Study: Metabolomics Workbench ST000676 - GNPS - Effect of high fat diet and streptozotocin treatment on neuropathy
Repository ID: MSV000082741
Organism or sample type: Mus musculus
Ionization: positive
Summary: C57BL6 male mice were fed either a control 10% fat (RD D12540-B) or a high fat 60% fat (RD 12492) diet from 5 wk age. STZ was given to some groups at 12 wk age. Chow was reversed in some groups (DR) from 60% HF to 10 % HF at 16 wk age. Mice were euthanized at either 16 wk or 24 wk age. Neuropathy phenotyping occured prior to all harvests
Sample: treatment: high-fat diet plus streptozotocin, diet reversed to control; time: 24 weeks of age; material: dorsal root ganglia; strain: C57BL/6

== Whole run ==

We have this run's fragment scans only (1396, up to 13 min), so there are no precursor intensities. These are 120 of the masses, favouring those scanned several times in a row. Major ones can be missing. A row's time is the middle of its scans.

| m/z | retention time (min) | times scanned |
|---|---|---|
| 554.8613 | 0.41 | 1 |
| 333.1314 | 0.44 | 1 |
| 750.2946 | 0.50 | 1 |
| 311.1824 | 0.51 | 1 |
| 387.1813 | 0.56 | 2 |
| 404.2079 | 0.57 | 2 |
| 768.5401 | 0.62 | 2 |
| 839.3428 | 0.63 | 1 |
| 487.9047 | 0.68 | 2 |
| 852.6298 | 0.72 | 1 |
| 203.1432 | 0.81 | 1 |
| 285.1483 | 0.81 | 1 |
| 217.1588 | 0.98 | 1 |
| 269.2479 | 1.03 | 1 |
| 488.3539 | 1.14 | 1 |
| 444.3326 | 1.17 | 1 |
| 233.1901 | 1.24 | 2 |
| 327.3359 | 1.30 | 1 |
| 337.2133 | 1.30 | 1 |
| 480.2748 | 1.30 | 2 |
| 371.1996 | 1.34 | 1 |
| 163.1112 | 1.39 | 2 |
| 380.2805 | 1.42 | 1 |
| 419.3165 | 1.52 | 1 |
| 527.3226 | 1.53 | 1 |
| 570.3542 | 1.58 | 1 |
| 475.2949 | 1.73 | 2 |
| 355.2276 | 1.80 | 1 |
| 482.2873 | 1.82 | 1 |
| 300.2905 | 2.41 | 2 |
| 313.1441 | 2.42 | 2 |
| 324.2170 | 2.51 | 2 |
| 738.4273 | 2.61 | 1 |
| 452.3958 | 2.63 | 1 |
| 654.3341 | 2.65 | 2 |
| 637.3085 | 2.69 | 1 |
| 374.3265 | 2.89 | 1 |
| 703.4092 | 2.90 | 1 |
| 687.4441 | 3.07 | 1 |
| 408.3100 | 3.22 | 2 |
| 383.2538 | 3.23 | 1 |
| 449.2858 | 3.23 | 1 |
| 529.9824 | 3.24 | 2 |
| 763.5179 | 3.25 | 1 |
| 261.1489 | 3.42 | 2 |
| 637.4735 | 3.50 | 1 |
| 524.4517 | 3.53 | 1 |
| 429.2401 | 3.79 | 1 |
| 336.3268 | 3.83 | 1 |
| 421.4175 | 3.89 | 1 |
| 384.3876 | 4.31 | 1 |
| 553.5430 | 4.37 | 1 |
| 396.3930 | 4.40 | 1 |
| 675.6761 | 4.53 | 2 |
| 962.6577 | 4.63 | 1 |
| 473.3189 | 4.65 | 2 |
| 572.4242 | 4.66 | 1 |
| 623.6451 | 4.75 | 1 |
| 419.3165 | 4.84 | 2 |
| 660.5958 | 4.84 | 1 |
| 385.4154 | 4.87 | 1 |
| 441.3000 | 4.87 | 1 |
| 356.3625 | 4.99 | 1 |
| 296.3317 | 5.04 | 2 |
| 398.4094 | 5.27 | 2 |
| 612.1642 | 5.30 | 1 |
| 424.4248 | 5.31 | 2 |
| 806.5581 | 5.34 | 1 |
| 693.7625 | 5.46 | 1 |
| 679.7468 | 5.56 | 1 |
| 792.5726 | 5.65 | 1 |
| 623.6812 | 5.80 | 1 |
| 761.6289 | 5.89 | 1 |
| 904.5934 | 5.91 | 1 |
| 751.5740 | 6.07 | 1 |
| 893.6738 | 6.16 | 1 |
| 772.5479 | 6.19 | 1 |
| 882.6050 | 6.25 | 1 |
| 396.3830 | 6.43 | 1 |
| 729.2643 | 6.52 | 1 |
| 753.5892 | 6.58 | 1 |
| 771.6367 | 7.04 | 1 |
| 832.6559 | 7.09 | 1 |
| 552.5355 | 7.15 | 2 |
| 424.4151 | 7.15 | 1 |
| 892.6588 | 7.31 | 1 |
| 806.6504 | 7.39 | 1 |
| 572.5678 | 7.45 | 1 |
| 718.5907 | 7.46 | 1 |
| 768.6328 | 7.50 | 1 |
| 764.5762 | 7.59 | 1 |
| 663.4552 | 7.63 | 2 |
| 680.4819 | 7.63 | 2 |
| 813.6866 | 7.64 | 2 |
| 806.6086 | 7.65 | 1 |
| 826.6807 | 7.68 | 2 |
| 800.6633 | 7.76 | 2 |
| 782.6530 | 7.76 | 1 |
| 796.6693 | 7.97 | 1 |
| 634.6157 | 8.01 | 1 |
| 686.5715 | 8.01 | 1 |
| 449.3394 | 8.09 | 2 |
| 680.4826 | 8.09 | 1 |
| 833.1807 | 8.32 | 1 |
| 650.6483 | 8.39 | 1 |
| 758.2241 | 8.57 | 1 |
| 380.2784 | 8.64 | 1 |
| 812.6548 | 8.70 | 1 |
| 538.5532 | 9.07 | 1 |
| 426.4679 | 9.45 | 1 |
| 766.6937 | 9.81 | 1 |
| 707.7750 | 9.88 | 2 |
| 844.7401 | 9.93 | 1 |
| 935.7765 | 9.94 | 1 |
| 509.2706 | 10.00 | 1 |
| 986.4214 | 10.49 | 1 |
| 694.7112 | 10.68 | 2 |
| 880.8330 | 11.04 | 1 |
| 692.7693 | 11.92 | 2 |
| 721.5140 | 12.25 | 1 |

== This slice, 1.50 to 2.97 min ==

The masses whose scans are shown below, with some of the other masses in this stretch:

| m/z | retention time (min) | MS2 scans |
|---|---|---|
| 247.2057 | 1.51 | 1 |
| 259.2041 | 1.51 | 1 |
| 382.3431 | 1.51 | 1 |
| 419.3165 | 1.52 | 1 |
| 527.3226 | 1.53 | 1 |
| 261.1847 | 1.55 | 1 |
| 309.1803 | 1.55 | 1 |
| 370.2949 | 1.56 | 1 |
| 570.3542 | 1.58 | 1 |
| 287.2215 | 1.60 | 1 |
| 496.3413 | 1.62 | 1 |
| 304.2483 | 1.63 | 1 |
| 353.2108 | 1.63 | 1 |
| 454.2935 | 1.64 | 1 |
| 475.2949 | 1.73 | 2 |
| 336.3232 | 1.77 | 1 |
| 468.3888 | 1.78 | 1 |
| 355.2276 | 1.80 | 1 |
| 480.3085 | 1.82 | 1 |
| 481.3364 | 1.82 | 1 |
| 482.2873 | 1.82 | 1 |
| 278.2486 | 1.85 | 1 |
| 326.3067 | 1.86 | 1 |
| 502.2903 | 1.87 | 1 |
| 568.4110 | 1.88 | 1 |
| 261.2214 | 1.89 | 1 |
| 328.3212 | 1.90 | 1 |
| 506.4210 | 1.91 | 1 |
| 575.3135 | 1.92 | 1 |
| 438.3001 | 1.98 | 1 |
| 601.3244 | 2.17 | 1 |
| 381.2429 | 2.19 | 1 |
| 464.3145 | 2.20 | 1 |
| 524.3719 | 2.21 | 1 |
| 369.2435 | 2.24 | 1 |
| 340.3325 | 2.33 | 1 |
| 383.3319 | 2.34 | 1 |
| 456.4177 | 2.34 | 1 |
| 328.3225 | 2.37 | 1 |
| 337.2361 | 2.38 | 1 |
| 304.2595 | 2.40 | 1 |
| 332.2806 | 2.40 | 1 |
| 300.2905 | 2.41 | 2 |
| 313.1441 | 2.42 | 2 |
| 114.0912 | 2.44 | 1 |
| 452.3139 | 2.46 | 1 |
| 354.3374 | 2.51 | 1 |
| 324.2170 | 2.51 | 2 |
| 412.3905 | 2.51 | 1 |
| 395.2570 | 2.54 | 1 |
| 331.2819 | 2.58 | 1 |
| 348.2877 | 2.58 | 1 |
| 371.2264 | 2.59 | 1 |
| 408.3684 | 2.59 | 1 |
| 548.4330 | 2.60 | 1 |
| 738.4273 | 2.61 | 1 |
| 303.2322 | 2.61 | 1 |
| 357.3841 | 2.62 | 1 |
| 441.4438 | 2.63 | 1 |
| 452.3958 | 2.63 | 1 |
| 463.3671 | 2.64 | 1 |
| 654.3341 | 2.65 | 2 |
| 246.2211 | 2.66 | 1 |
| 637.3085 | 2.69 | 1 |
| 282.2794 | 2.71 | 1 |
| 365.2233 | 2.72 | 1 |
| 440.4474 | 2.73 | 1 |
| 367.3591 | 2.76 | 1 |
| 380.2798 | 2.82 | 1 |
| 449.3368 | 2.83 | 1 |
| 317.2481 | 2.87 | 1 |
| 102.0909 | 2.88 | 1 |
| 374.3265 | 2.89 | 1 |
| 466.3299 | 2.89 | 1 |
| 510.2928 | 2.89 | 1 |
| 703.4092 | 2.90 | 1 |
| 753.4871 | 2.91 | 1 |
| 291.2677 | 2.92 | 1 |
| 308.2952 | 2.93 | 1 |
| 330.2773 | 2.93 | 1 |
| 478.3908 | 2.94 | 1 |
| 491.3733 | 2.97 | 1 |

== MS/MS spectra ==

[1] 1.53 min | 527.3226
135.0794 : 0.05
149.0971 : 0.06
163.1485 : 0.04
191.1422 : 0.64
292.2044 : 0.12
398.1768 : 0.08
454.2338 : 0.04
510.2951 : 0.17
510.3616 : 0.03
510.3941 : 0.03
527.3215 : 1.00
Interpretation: Losses from the precursor: NH3 to 510.2951. Small ions: 163.1485 C12H19+. Tentative formulas, best first: C27H44N4NaO5+, score 0.16. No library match.

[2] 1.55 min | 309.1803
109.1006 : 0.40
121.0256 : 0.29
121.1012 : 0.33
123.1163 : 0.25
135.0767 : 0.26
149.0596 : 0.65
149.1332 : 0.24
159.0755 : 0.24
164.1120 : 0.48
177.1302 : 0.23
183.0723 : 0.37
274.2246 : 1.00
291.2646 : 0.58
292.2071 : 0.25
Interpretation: Small ions: 159.0755 C6H11N2O3+, 149.1332 C11H17+, 123.1163 C9H15+, 121.1012 C9H13+, 109.1006 C8H13+. No formula scored well. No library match.

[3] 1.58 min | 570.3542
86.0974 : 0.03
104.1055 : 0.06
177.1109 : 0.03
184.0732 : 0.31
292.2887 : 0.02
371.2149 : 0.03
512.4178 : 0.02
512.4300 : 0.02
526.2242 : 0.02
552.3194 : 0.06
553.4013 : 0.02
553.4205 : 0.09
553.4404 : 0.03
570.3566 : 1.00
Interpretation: [M+H]+ of LPC 22:5, C30H52NO7P (rule-based lipid annotation).
Fragment ions:
184.0732 C5H15NO4P+
552.3194 C30H49O7P+•
570.3566 C30H53NO7P+ precursor

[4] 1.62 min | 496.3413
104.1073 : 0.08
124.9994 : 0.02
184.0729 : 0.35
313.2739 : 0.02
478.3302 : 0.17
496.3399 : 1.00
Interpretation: [M+H]+ of LPC 16:0, C24H50NO7P (rule-based lipid annotation).
Fragment ions:
104.1073 C5H14NO+
124.9994 C2H6O4P+
184.0729 C5H15NO4P+
313.2739 C19H37O3+
478.3302 C24H49NO6P+ loss of H2O
496.3399 C24H51NO7P+ precursor

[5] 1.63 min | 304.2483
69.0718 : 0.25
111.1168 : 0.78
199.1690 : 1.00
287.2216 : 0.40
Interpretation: The ion is C16H34NO4+. (p = 1.00). Likely class: Carboxylic acids and derivatives.
Fragment ions:
111.1168 C8H15+
199.1690 C12H23O2+
287.2216 C16H31O4+ loss of NH3

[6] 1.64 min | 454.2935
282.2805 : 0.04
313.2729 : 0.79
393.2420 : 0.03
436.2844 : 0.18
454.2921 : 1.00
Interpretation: lysophosphatidylethanolamine; LPE 16:0; C21H44NO7P; [M+H]+. Branching and the place of the chain on the backbone are not determined.
Fragment ions:
282.2805 C18H36NO+
313.2729 C19H37O3+
393.2420 C19H38O6P+ loss of C2H7NO
436.2844 C21H43NO6P+ loss of H2O
454.2921 C21H45NO7P+ precursor

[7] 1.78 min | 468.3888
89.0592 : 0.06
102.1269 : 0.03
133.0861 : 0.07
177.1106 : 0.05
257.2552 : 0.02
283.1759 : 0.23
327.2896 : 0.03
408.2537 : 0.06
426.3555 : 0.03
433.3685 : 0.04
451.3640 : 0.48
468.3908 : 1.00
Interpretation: C24H54NO7+; most likely C24H50O7 as [M+NH4]+. No structure assigned. (p = 0.94). Likely class: Organooxygen compounds.
Chance of each structure for C24H50O7 [M+NH4]+:
Hexaethylene glycol monododecyl ether, CCCCCCCCCCCCOCCOCCOCCOCCOCCOCCO: 0.45
CCCCCCCCCCC(C)OCCOCCOCCOCCOCCOCCO (in silico): 0.04
CCCCCCCC(CCCC)OCCOCCOCCOCCOCCOCCO: 0.03
none of these: 0.48
Fragment ions:
283.1759 C12H27O7+
451.3640 C24H51O7+ loss of NH3
468.3908 C24H54NO7+ precursor

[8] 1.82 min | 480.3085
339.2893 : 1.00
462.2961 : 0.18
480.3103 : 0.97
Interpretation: [M+H]+ of LPE 18:1, C23H46NO7P (rule-based lipid annotation). The chain is known only by its carbons and double bonds.
Fragment ions:
339.2893 C21H39O3+
462.2961 C23H45NO6P+ loss of H2O
480.3103 C23H47NO7P+ precursor

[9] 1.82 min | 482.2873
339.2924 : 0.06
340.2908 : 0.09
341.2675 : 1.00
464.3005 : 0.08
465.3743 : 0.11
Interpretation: The ion is C22H45NO8P+. (p = 0.99). Likely class: Glycerophospholipids.
Fragment ions:
341.2675 C20H37O4+

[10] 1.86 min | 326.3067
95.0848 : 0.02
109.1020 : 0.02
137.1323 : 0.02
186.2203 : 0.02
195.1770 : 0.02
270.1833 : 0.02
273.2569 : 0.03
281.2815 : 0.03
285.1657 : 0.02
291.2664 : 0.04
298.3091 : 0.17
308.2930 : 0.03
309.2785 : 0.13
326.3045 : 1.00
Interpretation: The ion is C20H40NO2+. (p = 0.99).
Chance of each structure:
20-aminoicos-9-enoic acid, NCCCCCCCCCCC=CCCCCCCCC(=O)O as [M+H]+: 0.06
Sclareol, C=CC(C)(O)CCC1C(C)(O)CCC2C(C)(C)CCCC21C as [M+NH4]+: 0.04
none of these: 0.90
Fragment ions:
95.0848 C7H11+
109.1020 C8H13+
137.1323 C10H17+
186.2203 C12H28N+
273.2569 C20H33+ loss of 2 H2O + NH3
291.2664 C20H35O+ loss of H2O + NH3
298.3091 C19H40NO+ loss of CO
308.2930 C20H38NO+ loss of H2O
309.2785 C20H37O2+ loss of NH3
326.3045 C20H40NO2+ precursor

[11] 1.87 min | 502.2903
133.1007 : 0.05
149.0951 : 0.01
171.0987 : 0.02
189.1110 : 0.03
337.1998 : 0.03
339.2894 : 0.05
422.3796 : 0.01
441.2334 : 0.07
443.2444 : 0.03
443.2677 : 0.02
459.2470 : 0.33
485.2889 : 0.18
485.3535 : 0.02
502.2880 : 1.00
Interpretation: Comes out with scan 8, and the two masses fit one molecule, C23H46NO7P, as [M+H]+ there and [M+Na]+ here. C23H46NO7P, [M+Na]+: LPE 18:1 or an isomer (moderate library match). The chain is known only by its carbons and double bonds. (lysophosphatidylethanolamine).
Fragment ions:
339.2894 C21H39O3+
459.2470 C21H41NaO7P+ loss of C2H5N
502.2880 C23H46NNaO7P+ precursor

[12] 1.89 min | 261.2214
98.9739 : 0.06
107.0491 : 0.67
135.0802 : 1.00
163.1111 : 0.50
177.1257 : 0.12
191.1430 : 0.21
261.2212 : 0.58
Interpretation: The ion is C18H29O+. (p = 0.96).
Fragment ions:
107.0491 C7H7O+
135.0802 C9H11O+
163.1111 C11H15O+ loss of C7H14
191.1430 C13H19O+ loss of C5H10
261.2212 C18H29O+ precursor

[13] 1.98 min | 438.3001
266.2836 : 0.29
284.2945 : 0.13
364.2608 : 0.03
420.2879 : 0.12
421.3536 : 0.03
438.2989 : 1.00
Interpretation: [M+H]+ of LPE O-16:1, C21H44NO6P; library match, given at the level the spectrum supports. The chain is known only by its carbons and double bonds. (ether lysophosphatidylethanolamine).
Fragment ions:
266.2836 C18H36N+
284.2945 C18H38NO+
364.2608 C18H39NO4P+ loss of C3H6O2
420.2879 C21H43NO5P+ loss of H2O
438.2989 C21H45NO6P+ precursor

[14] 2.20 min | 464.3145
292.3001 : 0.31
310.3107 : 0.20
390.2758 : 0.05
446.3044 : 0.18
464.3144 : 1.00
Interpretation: Lipid LPE O-18:2 (C23H46NO6P, [M+H]+); chains and positions are not fixed. (p = 0.95).
Fragment ions:
292.3001 C20H38N+
310.3107 C20H40NO+
390.2758 C20H41NO4P+ loss of C3H6O2
446.3044 C23H45NO5P+ loss of H2O
464.3144 C23H47NO6P+ precursor

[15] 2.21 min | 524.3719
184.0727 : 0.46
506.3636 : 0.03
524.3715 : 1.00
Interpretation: The ion is C26H55NO7P+. (p = 1.00). Likely class: Glycerophospholipids.
Fragment ions:
184.0727 C5H15NO4P+
524.3715 C26H55NO7P+ precursor

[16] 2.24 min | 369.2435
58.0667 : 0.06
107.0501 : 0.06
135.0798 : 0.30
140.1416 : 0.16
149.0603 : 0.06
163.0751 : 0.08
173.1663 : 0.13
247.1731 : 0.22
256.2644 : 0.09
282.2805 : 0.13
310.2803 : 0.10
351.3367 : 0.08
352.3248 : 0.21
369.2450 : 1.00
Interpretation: Small ions: 107.0501 C7H7O+. No formula scored well. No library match.

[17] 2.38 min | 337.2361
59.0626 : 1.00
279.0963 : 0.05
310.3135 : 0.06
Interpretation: The ion is C18H34NaO4+. Another ion of the same compound would help confirm this.

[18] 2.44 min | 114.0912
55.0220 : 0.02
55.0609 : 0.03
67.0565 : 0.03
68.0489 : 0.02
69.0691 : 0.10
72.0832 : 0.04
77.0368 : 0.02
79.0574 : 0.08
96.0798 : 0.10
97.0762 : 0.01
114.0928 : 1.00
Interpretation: Losses from the precursor: H2O to 96.0798, CH3NO to 69.0691, C2H6O to 68.0489. Small ions: 69.0691 C5H9+, 68.0489 C4H6N+. No formula scored well. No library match.

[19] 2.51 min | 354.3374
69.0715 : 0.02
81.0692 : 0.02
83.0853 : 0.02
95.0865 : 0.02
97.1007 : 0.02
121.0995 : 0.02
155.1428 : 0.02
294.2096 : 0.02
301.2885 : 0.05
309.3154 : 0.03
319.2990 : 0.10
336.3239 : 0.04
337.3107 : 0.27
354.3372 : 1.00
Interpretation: The ion is C22H44NO2+. (p = 1.00).
Fragment ions:
81.0692 C6H9+
83.0853 C6H11+
95.0865 C7H11+
97.1007 C7H13+
155.1428 C10H19O+
301.2885 C22H37+ loss of 2 H2O + NH3
309.3154 C21H41O+ loss of CH3NO
319.2990 C22H39O+ loss of H2O + NH3
336.3239 C22H42NO+ loss of H2O
337.3107 C22H41O2+ loss of NH3
354.3372 C22H44NO2+ precursor

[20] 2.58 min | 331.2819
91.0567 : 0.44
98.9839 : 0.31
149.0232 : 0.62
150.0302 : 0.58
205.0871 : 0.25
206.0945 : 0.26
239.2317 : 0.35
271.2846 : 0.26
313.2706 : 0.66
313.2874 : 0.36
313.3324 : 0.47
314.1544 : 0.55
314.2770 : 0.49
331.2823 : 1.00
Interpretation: Losses from the precursor: H2O to 313.2706. No formula scored well. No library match.

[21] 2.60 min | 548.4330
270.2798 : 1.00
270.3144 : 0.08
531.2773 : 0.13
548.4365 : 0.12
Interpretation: Tentative formulas, best first: C33H58NO5+, score 0.65. Under C33H58NO5+: fragments: 270.3144 C18H40N+, 270.2798 C17H36NO+. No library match.

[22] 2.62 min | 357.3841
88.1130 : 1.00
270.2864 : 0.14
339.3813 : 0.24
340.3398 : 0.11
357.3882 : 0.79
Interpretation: Small ions: 88.1130 C5H14N+. Tentative formulas, best first: C22H49N2O+, score 0.28. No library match.

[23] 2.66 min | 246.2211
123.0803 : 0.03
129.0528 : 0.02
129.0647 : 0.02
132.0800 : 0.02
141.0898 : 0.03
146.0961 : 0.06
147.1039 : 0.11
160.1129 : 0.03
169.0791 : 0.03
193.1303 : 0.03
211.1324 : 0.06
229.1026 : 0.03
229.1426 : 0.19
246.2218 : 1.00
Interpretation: Small ions: 160.1129 C11H14N+, 146.0961 C10H12N+, 132.0800 C9H10N+. No formula scored well. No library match.

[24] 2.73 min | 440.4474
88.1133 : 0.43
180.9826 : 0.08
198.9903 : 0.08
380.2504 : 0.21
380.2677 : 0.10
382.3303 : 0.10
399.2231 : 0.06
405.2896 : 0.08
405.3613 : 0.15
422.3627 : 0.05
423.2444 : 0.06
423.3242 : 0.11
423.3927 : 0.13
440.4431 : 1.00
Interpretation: Ion formula probably C28H58NO2+.

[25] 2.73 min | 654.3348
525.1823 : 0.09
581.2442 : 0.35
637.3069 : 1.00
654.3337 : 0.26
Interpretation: [M+NH4]+ of C33H50O8P2; best candidate, uncertain: CC(C)(C)c1ccc(OP2(=O)OCC3(CO2)COP(=O)(Oc2ccc(C(C)(C)C)cc2C(C)(C)C)OC3)c(C(C)(C)C)c1. (p = 0.63).
Chance of each structure for C33H50O8P2 [M+NH4]+:
CC(C)(C)c1ccc(OP2(=O)OCC3(CO2)COP(=O)(Oc2ccc(C(C)(C)C)cc2C(C)(C)C)OC3)c(C(C)(C)C)c1: 0.63
none of these: 0.37
Fragment ions:
525.1823 C25H35O8P2+
581.2442 C29H43O8P2+ loss of C4H11N
637.3069 C33H51O8P2+ loss of NH3
654.3337 C33H54NO8P2+ precursor

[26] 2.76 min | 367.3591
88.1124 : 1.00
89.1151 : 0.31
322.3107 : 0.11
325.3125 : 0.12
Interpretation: Ion formula probably C24H47O2+. Much of the strong signal is not assigned to this ion.

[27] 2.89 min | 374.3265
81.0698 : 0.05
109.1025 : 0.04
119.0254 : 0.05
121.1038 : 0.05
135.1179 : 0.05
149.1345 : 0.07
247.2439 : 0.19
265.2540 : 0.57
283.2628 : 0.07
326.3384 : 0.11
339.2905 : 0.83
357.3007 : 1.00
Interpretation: Likely the lipid MG 18:1 (C21H40O4, [M+NH4]+). (p = 0.88).
Fragment ions:
81.0698 C6H9+
265.2540 C18H33O+
283.2628 C18H35O2+ loss of C3H9NO2
339.2905 C21H39O3+ loss of H2O + NH3
357.3007 C21H41O4+ loss of NH3

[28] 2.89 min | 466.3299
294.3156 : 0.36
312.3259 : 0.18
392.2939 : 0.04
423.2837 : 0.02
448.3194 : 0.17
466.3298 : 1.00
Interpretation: C23H49NO6P+; most likely C23H48NO6P as [M+H]+. No structure assigned. (p = 0.98). Likely class: Glycerophospholipids.
Fragment ions:
294.3156 C20H40N+
312.3259 C20H42NO+
392.2939 C20H43NO4P+ loss of C3H6O2
448.3194 C23H47NO5P+ loss of H2O
466.3298 C23H49NO6P+ precursor

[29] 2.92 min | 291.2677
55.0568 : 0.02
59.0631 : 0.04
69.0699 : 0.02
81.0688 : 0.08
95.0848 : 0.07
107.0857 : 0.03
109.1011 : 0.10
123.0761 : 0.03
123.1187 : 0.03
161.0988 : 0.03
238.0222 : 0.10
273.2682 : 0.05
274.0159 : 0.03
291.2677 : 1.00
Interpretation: Ion formula probably C20H35O+.

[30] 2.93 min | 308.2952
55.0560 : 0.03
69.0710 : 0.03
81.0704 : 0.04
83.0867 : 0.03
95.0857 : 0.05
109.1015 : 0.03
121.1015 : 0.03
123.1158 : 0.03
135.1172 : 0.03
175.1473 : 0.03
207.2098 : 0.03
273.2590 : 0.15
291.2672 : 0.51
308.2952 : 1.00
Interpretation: The ion is C20H38NO+. (p = 0.99).
Fragment ions:
81.0704 C6H9+
95.0857 C7H11+
109.1015 C8H13+
121.1015 C9H13+
123.1158 C9H15+
135.1172 C10H15+
207.2098 C15H27+
273.2590 C20H33+ loss of H2O + NH3
291.2672 C20H35O+ loss of NH3
308.2952 C20H38NO+ precursor

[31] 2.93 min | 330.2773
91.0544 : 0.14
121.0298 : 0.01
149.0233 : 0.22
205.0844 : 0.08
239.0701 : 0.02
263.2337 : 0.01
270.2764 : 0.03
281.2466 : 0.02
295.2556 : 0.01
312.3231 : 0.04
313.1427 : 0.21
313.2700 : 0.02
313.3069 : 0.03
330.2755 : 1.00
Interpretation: The ion is C20H37NNaO+. Another ion of the same compound would help confirm this.

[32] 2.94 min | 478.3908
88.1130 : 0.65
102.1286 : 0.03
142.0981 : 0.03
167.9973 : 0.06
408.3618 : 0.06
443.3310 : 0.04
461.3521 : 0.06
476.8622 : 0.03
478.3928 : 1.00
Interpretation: Tentative formulas, best first: C29H52NO4+, score 0.64. Under C29H52NO4+: fragments: 102.1286 C6H16N+, 88.1130 C5H14N+. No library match.

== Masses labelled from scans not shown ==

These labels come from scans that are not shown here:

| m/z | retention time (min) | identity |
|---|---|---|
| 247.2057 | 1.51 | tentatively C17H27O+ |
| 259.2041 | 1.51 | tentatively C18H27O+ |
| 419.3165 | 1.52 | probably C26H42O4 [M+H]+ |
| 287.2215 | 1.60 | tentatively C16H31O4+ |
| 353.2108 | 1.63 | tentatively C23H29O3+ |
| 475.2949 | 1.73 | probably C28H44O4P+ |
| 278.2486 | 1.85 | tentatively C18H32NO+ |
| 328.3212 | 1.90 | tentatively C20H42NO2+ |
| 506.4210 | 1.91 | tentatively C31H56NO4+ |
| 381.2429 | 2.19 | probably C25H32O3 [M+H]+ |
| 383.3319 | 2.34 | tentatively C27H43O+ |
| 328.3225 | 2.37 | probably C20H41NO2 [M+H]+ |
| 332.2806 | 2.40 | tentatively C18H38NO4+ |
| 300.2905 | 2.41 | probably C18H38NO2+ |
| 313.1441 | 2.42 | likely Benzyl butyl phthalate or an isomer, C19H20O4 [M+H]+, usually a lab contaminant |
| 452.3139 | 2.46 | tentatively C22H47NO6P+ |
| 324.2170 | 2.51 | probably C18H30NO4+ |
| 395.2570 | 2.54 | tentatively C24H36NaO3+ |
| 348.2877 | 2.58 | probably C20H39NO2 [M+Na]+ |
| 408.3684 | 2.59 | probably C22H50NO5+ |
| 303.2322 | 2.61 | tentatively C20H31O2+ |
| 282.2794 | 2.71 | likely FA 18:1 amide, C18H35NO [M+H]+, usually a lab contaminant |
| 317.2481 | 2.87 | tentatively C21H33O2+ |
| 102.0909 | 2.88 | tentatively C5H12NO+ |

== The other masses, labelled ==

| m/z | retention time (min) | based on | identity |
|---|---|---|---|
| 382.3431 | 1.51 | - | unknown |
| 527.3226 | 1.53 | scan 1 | unknown |
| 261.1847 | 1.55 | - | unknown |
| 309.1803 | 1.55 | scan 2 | unknown |
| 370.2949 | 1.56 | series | probably a PEG-type polymer or detergent, one of a series with steps of C2H4O |
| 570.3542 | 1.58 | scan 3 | LPC 22:5, C30H52NO7P [M+H]+ |
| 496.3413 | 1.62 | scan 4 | LPC 16:0, C24H50NO7P [M+H]+ |
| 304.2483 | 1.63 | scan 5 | C16H34NO4+ |
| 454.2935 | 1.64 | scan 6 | LPE 16:0, C21H44NO7P [M+H]+ |
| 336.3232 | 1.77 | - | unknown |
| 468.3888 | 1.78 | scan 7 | probably C24H50O7 [M+NH4]+ |
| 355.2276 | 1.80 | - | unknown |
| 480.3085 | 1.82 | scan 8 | LPE 18:1, C23H46NO7P [M+H]+ |
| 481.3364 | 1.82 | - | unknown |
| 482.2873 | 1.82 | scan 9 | C22H45NO8P+ |
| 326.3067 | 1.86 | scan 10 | C20H40NO2+ |
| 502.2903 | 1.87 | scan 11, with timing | probably [M+Na]+ of the molecule that gives 480.3085 (LPE 18:1) |
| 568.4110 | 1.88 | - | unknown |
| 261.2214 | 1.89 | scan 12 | C18H29O+ |
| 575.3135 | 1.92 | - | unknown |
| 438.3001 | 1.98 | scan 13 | putatively LPE O-16:1, C21H44NO6P [M+H]+ |
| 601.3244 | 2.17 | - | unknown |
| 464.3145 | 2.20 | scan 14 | LPE O-18:2, C23H46NO6P [M+H]+ |
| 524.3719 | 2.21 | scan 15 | C26H55NO7P+ |
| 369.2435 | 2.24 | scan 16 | unknown |
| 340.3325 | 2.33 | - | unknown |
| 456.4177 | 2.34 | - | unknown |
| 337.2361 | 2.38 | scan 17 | probably C18H34NaO4+ |
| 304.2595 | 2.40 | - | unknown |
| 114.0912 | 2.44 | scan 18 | unknown |
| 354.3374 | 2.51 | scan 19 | C22H44NO2+ |
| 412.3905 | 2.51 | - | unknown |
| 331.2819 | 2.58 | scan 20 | unknown |
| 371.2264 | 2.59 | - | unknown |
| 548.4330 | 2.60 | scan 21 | unknown |
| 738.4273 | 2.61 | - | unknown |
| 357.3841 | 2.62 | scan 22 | unknown |
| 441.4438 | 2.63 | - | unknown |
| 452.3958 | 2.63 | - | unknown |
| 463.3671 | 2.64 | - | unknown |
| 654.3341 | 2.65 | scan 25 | tentatively CC(C)(C)c1ccc(OP2(=O)OCC3(CO2)COP(=O)(Oc2ccc(C(C)(C)C)cc2C(C)(C)C)OC3)c(C(C)(C)C)c1, C33H50O8P2 [M+NH4]+, usually a lab contaminant |
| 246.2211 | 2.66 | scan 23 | unknown |
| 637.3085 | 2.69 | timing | probably [M+H]+ of the molecule that gives 654.3341 (C33H50O8P2), usually a lab contaminant |
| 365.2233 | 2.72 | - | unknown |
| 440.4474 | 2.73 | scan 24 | tentatively C28H58NO2+ |
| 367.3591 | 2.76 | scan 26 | tentatively C24H47O2+ (the spectrum may be mixed) |
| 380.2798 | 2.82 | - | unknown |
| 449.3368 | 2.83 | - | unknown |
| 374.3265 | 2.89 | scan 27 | likely MG 18:1, C21H40O4 [M+NH4]+ |
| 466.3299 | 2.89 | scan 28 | probably C23H48NO6P [M+H]+ |
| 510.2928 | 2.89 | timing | probably [M+2Na-H]+ of the molecule that gives 466.3299 (C23H48NO6P) |
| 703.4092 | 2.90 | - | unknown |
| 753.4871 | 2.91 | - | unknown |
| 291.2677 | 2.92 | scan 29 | tentatively C20H35O+ |
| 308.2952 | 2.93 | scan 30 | C20H38NO+ |
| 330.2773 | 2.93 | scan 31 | probably C20H37NNaO+ |
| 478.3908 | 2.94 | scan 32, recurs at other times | unknown (perhaps background, or a peak's tail) |
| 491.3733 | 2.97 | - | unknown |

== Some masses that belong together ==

- At 1.82 min, 2 masses probably come from one molecule, LPE 18:1 (C23H46NO7P): 480.3085 [M+H]+ and 502.2903 [M+Na]+.
- At 2.65 min, 2 masses probably come from one molecule, tentatively CC(C)(C)c1ccc(OP2(=O)OCC3(CO2)COP(=O)(Oc2ccc(C(C)(C)C)cc2C(C)(C)C)OC3)c(C(C)(C)C)c1 (C33H50O8P2), usually a lab contaminant: 654.3341 [M+NH4]+ and 637.3085 [M+H]+.
- At 2.89 min, 2 masses probably come from one molecule, C23H48NO6P: 466.3299 [M+H]+ and 510.2928 [M+2Na-H]+.